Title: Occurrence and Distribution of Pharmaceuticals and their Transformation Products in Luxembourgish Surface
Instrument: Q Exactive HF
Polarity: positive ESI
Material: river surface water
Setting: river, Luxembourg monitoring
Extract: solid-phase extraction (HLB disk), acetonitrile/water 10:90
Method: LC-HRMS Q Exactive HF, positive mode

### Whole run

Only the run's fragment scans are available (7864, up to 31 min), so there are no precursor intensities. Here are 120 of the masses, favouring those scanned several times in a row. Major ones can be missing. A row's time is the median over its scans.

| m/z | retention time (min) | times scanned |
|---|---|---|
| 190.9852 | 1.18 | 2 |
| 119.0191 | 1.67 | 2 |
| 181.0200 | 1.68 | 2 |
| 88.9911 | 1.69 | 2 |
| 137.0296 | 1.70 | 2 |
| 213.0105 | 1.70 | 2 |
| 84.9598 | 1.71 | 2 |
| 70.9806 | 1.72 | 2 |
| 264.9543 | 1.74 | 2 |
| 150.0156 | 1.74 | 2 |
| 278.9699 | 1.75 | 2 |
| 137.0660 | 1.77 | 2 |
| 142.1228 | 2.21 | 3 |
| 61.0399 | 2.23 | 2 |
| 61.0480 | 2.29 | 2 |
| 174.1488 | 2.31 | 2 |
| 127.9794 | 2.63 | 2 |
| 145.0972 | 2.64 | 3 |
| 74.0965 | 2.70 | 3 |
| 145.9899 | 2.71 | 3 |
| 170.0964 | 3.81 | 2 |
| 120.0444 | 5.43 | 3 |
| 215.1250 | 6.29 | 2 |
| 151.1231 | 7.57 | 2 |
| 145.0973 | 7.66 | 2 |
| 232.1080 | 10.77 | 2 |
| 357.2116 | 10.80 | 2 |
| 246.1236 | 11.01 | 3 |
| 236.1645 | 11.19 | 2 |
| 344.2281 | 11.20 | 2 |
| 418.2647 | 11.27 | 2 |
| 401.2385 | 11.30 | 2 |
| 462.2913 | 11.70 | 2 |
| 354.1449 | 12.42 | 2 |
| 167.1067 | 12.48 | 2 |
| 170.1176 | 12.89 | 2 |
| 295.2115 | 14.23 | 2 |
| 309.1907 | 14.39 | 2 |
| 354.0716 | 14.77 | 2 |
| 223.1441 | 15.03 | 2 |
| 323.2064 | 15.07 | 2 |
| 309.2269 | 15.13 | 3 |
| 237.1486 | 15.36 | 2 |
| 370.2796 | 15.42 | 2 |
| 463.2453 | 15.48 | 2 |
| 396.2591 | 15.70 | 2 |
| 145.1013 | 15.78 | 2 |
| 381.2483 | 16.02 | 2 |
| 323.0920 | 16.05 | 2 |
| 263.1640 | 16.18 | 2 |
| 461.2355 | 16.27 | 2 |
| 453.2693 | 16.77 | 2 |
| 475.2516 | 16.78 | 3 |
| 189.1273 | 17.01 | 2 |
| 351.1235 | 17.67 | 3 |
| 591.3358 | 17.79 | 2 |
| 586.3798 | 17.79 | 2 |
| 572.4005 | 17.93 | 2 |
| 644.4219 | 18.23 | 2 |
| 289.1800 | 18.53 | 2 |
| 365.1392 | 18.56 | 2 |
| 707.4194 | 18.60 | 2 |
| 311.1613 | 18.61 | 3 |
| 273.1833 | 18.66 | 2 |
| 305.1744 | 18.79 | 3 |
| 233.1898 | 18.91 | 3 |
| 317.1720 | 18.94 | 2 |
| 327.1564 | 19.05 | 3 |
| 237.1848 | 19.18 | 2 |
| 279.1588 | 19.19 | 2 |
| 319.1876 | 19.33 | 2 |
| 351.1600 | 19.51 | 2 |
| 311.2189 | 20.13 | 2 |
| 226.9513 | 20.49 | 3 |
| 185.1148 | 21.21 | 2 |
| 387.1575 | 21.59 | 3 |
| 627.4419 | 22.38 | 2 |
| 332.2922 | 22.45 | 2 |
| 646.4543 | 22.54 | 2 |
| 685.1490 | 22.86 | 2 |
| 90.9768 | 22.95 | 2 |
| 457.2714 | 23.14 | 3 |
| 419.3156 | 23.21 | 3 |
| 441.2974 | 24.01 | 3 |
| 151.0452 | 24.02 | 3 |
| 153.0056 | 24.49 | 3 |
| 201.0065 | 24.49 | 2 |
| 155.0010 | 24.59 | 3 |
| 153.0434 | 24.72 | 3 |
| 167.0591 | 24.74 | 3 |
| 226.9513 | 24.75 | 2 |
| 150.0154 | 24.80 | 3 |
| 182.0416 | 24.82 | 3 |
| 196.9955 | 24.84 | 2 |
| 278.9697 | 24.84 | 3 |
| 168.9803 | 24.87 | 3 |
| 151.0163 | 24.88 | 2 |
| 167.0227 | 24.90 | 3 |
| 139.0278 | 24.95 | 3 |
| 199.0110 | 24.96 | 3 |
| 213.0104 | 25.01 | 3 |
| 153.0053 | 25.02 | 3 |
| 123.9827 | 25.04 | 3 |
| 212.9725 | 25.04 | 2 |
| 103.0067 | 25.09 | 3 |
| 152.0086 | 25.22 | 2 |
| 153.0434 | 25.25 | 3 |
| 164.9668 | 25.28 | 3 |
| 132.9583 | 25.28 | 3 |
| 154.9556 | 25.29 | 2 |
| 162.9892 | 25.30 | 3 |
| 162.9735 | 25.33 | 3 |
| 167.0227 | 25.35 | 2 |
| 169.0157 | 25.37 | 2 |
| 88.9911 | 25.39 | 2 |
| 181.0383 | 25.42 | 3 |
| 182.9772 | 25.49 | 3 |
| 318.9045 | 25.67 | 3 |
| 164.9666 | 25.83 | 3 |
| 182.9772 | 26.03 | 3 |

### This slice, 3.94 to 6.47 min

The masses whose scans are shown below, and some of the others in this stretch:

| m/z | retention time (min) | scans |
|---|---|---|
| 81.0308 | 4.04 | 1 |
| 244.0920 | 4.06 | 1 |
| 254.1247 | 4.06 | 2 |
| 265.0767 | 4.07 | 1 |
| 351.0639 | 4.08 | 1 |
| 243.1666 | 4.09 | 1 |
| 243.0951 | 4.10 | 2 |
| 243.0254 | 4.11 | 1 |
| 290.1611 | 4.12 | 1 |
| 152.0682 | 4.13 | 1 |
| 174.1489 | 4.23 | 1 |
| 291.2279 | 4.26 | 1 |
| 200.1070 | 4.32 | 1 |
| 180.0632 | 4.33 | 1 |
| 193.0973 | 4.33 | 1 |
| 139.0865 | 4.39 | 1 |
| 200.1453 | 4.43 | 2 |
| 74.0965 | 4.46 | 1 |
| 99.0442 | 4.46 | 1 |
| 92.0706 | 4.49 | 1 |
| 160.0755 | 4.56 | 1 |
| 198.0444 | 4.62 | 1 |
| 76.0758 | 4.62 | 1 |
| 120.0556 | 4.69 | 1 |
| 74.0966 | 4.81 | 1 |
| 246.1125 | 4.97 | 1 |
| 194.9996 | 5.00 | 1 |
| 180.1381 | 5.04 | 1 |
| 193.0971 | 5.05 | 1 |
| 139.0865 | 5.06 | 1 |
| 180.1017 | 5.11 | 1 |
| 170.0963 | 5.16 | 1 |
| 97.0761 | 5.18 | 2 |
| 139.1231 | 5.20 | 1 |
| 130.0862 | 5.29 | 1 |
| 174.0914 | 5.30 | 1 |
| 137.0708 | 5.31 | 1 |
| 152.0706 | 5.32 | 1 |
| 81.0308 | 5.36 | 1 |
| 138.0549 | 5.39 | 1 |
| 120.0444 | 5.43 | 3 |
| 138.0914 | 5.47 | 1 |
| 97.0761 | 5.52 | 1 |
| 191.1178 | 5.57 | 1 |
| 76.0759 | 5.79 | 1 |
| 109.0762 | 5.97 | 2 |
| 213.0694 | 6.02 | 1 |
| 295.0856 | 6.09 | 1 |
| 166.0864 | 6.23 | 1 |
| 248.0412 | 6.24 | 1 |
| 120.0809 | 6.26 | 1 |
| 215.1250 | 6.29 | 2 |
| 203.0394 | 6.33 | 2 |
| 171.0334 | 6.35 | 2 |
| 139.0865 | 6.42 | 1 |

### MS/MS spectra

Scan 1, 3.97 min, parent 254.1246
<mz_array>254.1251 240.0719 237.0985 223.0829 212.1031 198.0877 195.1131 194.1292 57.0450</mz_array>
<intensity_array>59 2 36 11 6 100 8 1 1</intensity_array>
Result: Likely formula C10H15N5O3 ([M+H]+, ion C10H16N5O3+). Confidence 0.88.
Fragment ions: 198.0877 C8H12N3O3+ loss of C2H4N2; 212.1031 C9H14N3O3+ loss of CH2N2; 223.0829 C9H11N4O3+ loss of CH5N; 237.0985 C10H13N4O3+ loss of NH3; 254.1251 C10H16N5O3+ precursor

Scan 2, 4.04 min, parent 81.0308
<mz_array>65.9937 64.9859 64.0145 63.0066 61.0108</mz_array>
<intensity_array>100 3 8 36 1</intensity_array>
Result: Ion formula probably C3H6NaO+. Another ion of the same compound would help confirm this.

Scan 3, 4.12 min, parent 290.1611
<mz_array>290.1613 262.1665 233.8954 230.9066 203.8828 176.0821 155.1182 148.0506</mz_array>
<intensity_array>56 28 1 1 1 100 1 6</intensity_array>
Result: Likely formula C14H19N5O2 ([M+H]+, ion C14H20N5O2+). Confidence 0.87.
Fragment ions: 148.0506 C7H6N3O+ loss of C7H14N2O; 176.0821 C9H10N3O+ loss of C5H10N2O; 262.1665 C13H20N5O+ loss of CO; 290.1613 C14H20N5O2+ precursor
Candidates for C14H19N5O2 [M+H]+, with the chance of each: O=CN1CCN(C(=O)c2cnc(N3CCCC3)nc2)CC1: 14%; not listed: 86%

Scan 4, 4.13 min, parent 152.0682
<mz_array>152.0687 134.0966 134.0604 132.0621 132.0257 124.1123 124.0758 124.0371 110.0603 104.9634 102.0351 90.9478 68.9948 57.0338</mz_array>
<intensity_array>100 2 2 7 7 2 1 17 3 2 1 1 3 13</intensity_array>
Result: Ion formula C6H11NNaO2+; adduct and structure open. Another ion of the same compound would help confirm this. Confidence 0.91.
Fragment ions: 57.0338 C3H5O+ loss of C3H6NNaO; 68.9948 CH2NaO2+ loss of C5H9N; 110.0603 C6H8NO+; 124.0371 C4H7NNaO2+ loss of C2H4; 152.0687 C6H11NNaO2+ precursor

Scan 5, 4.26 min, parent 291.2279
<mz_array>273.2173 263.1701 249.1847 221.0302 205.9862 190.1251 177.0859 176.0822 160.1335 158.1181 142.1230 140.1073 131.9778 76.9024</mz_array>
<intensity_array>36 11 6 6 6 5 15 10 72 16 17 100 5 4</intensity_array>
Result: Likely formula C14H30N2O4 ([M+H]+, ion C14H31N2O4+). Confidence 0.93.
Fragment ions: 140.1073 C8H14NO+; 142.1230 C8H16NO+ loss of C6H15NO3; 158.1181 C8H16NO2+ loss of C6H15NO2; 160.1335 C8H18NO2+ loss of C6H13NO2; 273.2173 C14H29N2O3+ loss of H2O

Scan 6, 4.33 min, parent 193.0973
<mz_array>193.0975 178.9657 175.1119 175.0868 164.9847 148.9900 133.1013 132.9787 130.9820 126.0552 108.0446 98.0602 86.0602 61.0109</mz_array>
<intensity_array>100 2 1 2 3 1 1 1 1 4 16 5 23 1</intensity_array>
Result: Ion formula C10H13N2O2+; adduct and structure open. Confidence 0.99.
Fragment ions: 86.0602 C4H8NO+ loss of C6H5NO; 98.0602 C5H8NO+ loss of C5H5NO; 108.0446 C6H6NO+ loss of C4H7NO; 126.0552 C6H8NO2+ loss of C4H5N; 175.0868 C10H11N2O+ loss of H2O; 193.0975 C10H13N2O2+ precursor

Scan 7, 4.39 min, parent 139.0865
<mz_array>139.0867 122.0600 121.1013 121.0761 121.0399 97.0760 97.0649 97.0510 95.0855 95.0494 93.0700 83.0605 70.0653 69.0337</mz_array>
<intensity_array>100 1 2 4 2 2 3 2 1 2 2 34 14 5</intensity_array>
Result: Ion formula C7H11N2O+; adduct and structure open. Confidence 1.00.
Fragment ions: 69.0337 C4H5O+ loss of C3H6N2; 70.0653 C4H8N+ loss of C3H3NO; 83.0605 C4H7N2+ loss of C3H4O; 95.0494 C6H7O+ loss of CH4N2; 97.0649 C6H9O+ loss of CH2N2; 97.0760 C5H9N2+ loss of C2H2O; 121.0761 C7H9N2+ loss of H2O; 122.0600 C7H8NO+ loss of NH3; 139.0867 C7H11N2O+ precursor

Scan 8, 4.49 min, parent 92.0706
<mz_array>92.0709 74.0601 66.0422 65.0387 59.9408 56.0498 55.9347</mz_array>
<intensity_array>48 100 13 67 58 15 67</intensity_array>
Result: Likely formula C3H9NO2 ([M+H]+, ion C3H10NO2+).

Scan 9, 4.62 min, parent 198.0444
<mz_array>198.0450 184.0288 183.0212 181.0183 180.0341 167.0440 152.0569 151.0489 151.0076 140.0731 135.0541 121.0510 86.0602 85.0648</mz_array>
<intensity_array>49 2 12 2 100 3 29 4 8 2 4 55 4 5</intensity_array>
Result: Likely formula C6H7N5OS ([M+H]+, ion C6H8N5OS+). Confidence 0.97. Likely class: Imidazopyrimidines.
Fragment ions: 121.0510 C5H5N4+ loss of CH3NOS; 151.0076 C5H3N4S+ loss of CH5NO; 152.0569 C5H6N5O+ loss of CH2S; 180.0341 C6H6N5S+ loss of H2O; 183.0212 C5H5N5OS+•; 198.0450 C6H8N5OS+ precursor
Candidates for C6H7N5OS [M+H]+, with the chance of each: 2-methylsulfinyl-7H-purin-6-amine, CS(=O)c1nc(N)c2[nH]cnc2n1: 9%; C[S+]([O-])c1nc(N)nc2[nH]cnc12 (in silico): 3%; not listed: 88%

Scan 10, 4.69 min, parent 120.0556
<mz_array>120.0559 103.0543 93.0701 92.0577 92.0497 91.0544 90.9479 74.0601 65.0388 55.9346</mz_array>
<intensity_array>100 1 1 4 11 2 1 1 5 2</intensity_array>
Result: Ion formula C6H6N3+; adduct and structure open.

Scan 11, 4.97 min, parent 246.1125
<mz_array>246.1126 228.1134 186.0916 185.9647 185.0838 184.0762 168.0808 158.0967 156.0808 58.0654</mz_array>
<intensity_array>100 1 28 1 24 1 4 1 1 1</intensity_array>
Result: Ion formula C14H16NO3+; adduct and structure open. Confidence 0.99.
Fragment ions: 158.0967 C11H12N+ loss of C3H4O3; 168.0808 C12H10N+ loss of C2H6O3; 184.0762 C12H10NO+ loss of C2H6O2; 185.0838 C12H11NO+•; 186.0916 C12H12NO+ loss of C2H4O2; 246.1126 C14H16NO3+ precursor

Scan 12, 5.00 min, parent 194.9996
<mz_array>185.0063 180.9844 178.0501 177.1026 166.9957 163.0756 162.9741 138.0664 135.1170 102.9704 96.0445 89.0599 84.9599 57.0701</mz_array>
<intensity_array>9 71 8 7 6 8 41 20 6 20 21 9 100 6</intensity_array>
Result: Likely inorganic or metal-containing ion. Confidence 0.80.

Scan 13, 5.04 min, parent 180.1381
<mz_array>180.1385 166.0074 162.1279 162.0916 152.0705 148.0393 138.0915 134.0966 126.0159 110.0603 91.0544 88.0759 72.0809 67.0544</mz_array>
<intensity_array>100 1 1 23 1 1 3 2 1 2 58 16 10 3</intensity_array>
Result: Ion formula C11H18NO+; adduct and structure open. Confidence 1.00.
Fragment ions: 67.0544 C5H7+ loss of C6H11NO; 72.0809 C4H10N+ loss of C7H8O; 88.0759 C4H10NO+ loss of C7H8; 91.0544 C7H7+ loss of C4H11NO; 138.0915 C8H12NO+ loss of C3H6; 180.1385 C11H18NO+ precursor

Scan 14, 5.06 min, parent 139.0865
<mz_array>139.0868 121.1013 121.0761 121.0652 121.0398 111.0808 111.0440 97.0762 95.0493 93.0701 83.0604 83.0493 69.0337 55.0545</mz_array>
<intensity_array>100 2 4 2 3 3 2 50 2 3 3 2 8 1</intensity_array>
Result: Ion formula C7H11N2O+; adduct and structure open. Confidence 0.99.
Fragment ions: 69.0337 C4H5O+ loss of C3H6N2; 83.0493 C5H7O+ loss of C2H4N2; 83.0604 C4H7N2+ loss of C3H4O; 95.0493 C6H7O+ loss of CH4N2; 97.0762 C5H9N2+ loss of C2H2O; 121.0761 C7H9N2+ loss of H2O; 139.0868 C7H11N2O+ precursor

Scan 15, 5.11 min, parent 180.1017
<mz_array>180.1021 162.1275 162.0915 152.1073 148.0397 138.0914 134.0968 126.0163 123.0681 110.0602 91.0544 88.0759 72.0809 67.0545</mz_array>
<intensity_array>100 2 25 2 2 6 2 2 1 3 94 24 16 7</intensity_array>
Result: Likely formula C10H13NO2 ([M+H]+, ion C10H14NO2+). Confidence 0.93.
Fragment ions: 67.0545 C5H7+ loss of C5H7NO2; 72.0809 C4H10N+ loss of C6H4O2; 88.0759 C4H10NO+ loss of C6H4O; 91.0544 C7H7+ loss of C3H7NO2; 138.0914 C8H12NO+ loss of C2H2O; 162.0915 C10H12NO+ loss of H2O; 180.1021 C10H14NO2+ precursor
Candidates for C10H13NO2 [M+H]+, with the chance of each: 2-(benzylamino)propanoic acid, CC(NCc1ccccc1)C(=O)O: 34%; not listed: 66%

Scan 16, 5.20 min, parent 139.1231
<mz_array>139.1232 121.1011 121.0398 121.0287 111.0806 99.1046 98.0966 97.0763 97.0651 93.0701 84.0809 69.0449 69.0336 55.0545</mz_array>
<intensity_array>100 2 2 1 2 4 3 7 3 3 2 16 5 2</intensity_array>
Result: Likely formula C8H14N2 ([M+H]+, ion C8H15N2+). Confidence 0.80.
Fragment ions: 55.0545 C4H7+ loss of C4H8N2; 69.0449 C3H5N2+ loss of C5H10; 84.0809 C5H10N+ loss of C3H5N; 93.0701 C7H9+ loss of CH6N2; 97.0763 C5H9N2+ loss of C3H6; 98.0966 C6H12N+ loss of C2H3N; 139.1232 C8H15N2+ precursor

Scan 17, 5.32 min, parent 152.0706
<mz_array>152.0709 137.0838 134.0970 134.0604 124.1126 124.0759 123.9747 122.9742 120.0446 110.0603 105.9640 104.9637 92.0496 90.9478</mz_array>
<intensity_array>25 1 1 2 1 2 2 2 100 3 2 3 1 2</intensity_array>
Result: Ion formula C8H10NO2+; adduct and structure open. Confidence 1.00.
Fragment ions: 120.0446 C7H6NO+ loss of CH4O; 152.0709 C8H10NO2+ precursor

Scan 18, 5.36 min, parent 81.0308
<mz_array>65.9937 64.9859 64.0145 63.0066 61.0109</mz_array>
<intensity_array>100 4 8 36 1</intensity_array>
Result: Ion formula probably C3H6NaO+. Another ion of the same compound would help confirm this.

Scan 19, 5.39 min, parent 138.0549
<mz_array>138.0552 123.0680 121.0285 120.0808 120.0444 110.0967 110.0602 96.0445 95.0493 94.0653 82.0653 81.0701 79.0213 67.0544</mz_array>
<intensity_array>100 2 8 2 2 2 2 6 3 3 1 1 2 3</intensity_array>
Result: Ion formula C7H8NO2+; adduct and structure open. Confidence 1.00.
Fragment ions: 67.0544 C5H7+ loss of C2HNO2; 82.0653 C5H8N+ loss of C2O2; 94.0653 C6H8N+ loss of CO2; 95.0493 C6H7O+ loss of HNCO; 96.0445 C5H6NO+ loss of C2H2O; 110.0602 C6H8NO+ loss of CO; 120.0444 C7H6NO+ loss of H2O; 121.0285 C7H5O2+ loss of NH3; 138.0552 C7H8NO2+ precursor

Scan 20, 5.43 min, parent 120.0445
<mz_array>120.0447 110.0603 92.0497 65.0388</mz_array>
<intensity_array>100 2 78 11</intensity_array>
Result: 2-Aminobenzoic acid, Nc1ccccc1C(=O)O; C7H7NO2, [M+H-H2O]+. No standard was run. Confidence 0.94.
Fragment ions: 65.0388 C5H5+ loss of C2HNO; 92.0497 C6H6N+ loss of CO; 120.0447 C7H6NO+ precursor
Candidates for C7H7NO2 [M+H-H2O]+, with the chance of each: 2-Aminobenzoic acid, Nc1ccccc1C(=O)O: 94%; not listed: 6%

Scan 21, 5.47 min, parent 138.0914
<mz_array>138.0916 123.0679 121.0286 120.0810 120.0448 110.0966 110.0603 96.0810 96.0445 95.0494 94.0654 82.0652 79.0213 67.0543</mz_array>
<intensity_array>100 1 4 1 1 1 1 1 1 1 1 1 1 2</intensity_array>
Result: Ion formula C8H12NO+; adduct and structure open. Confidence 0.99.
Fragment ions: 67.0543 C5H7+ loss of C3H5NO; 82.0652 C5H8N+ loss of C3H4O; 94.0654 C6H8N+ loss of C2H4O; 95.0494 C6H7O+ loss of C2H5N; 96.0445 C5H6NO+ loss of C3H6; 96.0810 C6H10N+ loss of C2H2O; 110.0603 C6H8NO+ loss of C2H4; 110.0966 C7H12N+ loss of CO; 120.0810 C8H10N+ loss of H2O; 123.0679 C7H9NO+•; 138.0916 C8H12NO+ precursor

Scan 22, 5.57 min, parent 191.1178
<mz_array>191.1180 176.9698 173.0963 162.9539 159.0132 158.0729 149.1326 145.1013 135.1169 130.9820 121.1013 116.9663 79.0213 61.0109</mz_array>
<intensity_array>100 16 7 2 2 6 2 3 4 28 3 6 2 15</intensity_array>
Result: By mass alone: 145.1013 C11H13+, 135.1169 C10H15+, 121.1013 C9H13+. Formula: undetermined. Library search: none.

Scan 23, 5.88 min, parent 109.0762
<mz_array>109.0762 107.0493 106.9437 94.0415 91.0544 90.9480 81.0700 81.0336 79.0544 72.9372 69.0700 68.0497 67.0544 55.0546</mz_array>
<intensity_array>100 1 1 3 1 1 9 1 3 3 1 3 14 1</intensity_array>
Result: Likely formula C6H8N2 ([M+H]+, ion C6H9N2+).

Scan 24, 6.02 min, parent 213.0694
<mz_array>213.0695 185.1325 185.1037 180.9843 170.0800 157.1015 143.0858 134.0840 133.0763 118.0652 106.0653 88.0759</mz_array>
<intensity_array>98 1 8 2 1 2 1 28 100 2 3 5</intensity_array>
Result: Likely formula C9H12N2O2S ([M+H]+, ion C9H13N2O2S+). Confidence 0.93.
Fragment ions: 88.0759 C4H10NO+ loss of C5H3NOS; 133.0763 C8H9N2+ loss of CH4O2S; 134.0840 C8H10N2+•; 213.0695 C9H13N2O2S+ precursor

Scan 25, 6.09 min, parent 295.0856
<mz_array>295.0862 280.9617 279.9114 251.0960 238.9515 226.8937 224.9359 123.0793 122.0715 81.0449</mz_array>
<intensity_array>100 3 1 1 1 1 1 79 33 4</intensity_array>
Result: Ion formula probably C12H15N4O3S+. Confidence 0.72.
Fragment ions: 81.0449 C4H5N2+; 122.0715 C6H8N3+ loss of C6H7NO3S; 123.0793 C6H9N3+•; 295.0862 C12H15N4O3S+ precursor
Candidates for C12H14N4O3S [M+H]+, with the chance of each: Cc1ncc(Cn2c(C)c(CC(=O)O)sc2=O)c(N)n1 (in silico): 13%; not listed: 87%

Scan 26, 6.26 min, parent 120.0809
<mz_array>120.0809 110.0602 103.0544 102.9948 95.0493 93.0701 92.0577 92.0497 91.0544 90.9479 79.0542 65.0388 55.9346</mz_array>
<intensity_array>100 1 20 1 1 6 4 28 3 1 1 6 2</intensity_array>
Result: Ion formula C8H10N+; adduct and structure open. Possibly formed in the source. Confidence 1.00.
Fragment ions: 65.0388 C5H5+ loss of C3H5N; 91.0544 C7H7+ loss of CH3N; 92.0497 C6H6N+ loss of C2H4; 93.0701 C7H9+ loss of HCN; 103.0544 C8H7+ loss of NH3; 120.0809 C8H10N+ precursor

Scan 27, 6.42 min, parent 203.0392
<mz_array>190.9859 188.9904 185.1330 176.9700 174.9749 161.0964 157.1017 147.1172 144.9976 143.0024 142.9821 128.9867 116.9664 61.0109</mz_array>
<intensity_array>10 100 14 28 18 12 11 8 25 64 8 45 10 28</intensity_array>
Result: Formula: undetermined. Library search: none.

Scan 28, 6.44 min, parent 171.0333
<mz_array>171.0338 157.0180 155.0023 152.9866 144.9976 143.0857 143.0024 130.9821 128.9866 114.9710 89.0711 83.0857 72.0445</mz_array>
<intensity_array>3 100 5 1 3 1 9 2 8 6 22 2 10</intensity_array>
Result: Likely calcium adduct ion: CaC7H10NNa+. Confidence 0.72.

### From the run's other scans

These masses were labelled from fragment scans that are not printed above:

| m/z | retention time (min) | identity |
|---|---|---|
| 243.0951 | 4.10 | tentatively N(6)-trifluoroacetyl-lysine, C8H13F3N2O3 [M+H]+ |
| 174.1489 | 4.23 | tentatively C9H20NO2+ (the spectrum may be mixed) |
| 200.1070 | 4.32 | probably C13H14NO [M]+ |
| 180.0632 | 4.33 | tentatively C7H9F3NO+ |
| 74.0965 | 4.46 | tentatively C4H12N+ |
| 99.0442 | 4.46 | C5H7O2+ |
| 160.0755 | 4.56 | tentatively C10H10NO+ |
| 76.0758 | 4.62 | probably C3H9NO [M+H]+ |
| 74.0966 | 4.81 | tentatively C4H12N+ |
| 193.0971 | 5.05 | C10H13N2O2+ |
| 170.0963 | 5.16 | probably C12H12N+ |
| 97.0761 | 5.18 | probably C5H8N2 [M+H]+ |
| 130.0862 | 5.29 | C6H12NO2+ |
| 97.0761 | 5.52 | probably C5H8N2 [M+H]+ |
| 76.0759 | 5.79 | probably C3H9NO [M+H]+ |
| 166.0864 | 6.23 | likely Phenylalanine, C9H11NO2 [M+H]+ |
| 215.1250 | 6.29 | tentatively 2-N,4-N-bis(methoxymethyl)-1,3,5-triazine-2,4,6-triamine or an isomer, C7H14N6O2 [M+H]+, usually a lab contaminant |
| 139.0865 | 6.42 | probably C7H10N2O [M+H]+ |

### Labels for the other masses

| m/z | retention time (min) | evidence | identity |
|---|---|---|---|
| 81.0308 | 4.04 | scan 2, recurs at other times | tentatively C3H6NaO+ (perhaps background, or a peak's tail) |
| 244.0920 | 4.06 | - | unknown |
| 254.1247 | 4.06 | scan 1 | probably C10H15N5O3 [M+H]+ |
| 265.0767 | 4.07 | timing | probably [M+Na]+ of the molecule that gives 243.0951 (tentatively N(6)-trifluoroacetyl-lysine) |
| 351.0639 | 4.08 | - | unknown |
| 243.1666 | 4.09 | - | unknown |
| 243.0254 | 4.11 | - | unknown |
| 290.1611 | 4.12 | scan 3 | probably C14H19N5O2 [M+H]+ |
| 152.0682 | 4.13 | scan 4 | probably C6H11NNaO2+ |
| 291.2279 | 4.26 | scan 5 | probably C14H30N2O4 [M+H]+ |
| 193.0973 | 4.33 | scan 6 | C10H13N2O2+ |
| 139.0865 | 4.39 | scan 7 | C7H11N2O+ |
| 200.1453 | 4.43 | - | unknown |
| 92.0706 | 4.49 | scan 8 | probably C3H9NO2 [M+H]+ |
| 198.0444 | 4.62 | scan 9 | probably C6H7N5OS [M+H]+ |
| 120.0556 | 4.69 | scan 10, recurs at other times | probably C6H6N3+ (perhaps background, or a peak's tail) |
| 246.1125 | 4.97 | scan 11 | C14H16NO3+ |
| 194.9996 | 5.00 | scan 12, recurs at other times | probably an inorganic or metal-containing ion (perhaps background, or a peak's tail) |
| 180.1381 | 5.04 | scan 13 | C11H18NO+ |
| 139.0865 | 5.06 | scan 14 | C7H11N2O+ |
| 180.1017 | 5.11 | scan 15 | probably C10H13NO2 [M+H]+ |
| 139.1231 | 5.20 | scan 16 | probably C8H14N2 [M+H]+ |
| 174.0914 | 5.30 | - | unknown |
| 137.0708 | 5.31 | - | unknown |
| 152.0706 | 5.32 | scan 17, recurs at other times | C8H10NO2+ (perhaps background, or a peak's tail) |
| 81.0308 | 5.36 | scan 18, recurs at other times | tentatively C3H6NaO+ (perhaps background, or a peak's tail) |
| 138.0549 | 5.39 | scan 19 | C7H8NO2+ |
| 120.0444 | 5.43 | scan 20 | 2-Aminobenzoic acid, C7H7NO2 [M+H-H2O]+ |
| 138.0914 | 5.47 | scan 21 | C8H12NO+ |
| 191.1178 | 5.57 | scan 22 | unknown |
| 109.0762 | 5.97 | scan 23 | probably C6H8N2 [M+H]+ |
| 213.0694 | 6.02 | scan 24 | probably C9H12N2O2S [M+H]+ |
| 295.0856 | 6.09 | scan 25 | tentatively C12H15N4O3S+ |
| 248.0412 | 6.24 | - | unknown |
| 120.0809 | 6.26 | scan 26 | C8H10N+ |
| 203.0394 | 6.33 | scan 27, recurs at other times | unknown (perhaps background, or a peak's tail) |
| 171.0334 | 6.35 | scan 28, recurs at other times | probably a calcium adduct ion (perhaps background, or a peak's tail) |

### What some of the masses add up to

- At 4.10 min, 2 masses probably come from one molecule, tentatively N(6)-trifluoroacetyl-lysine (C8H13F3N2O3): 243.0951 [M+H]+ and 265.0767 [M+Na]+.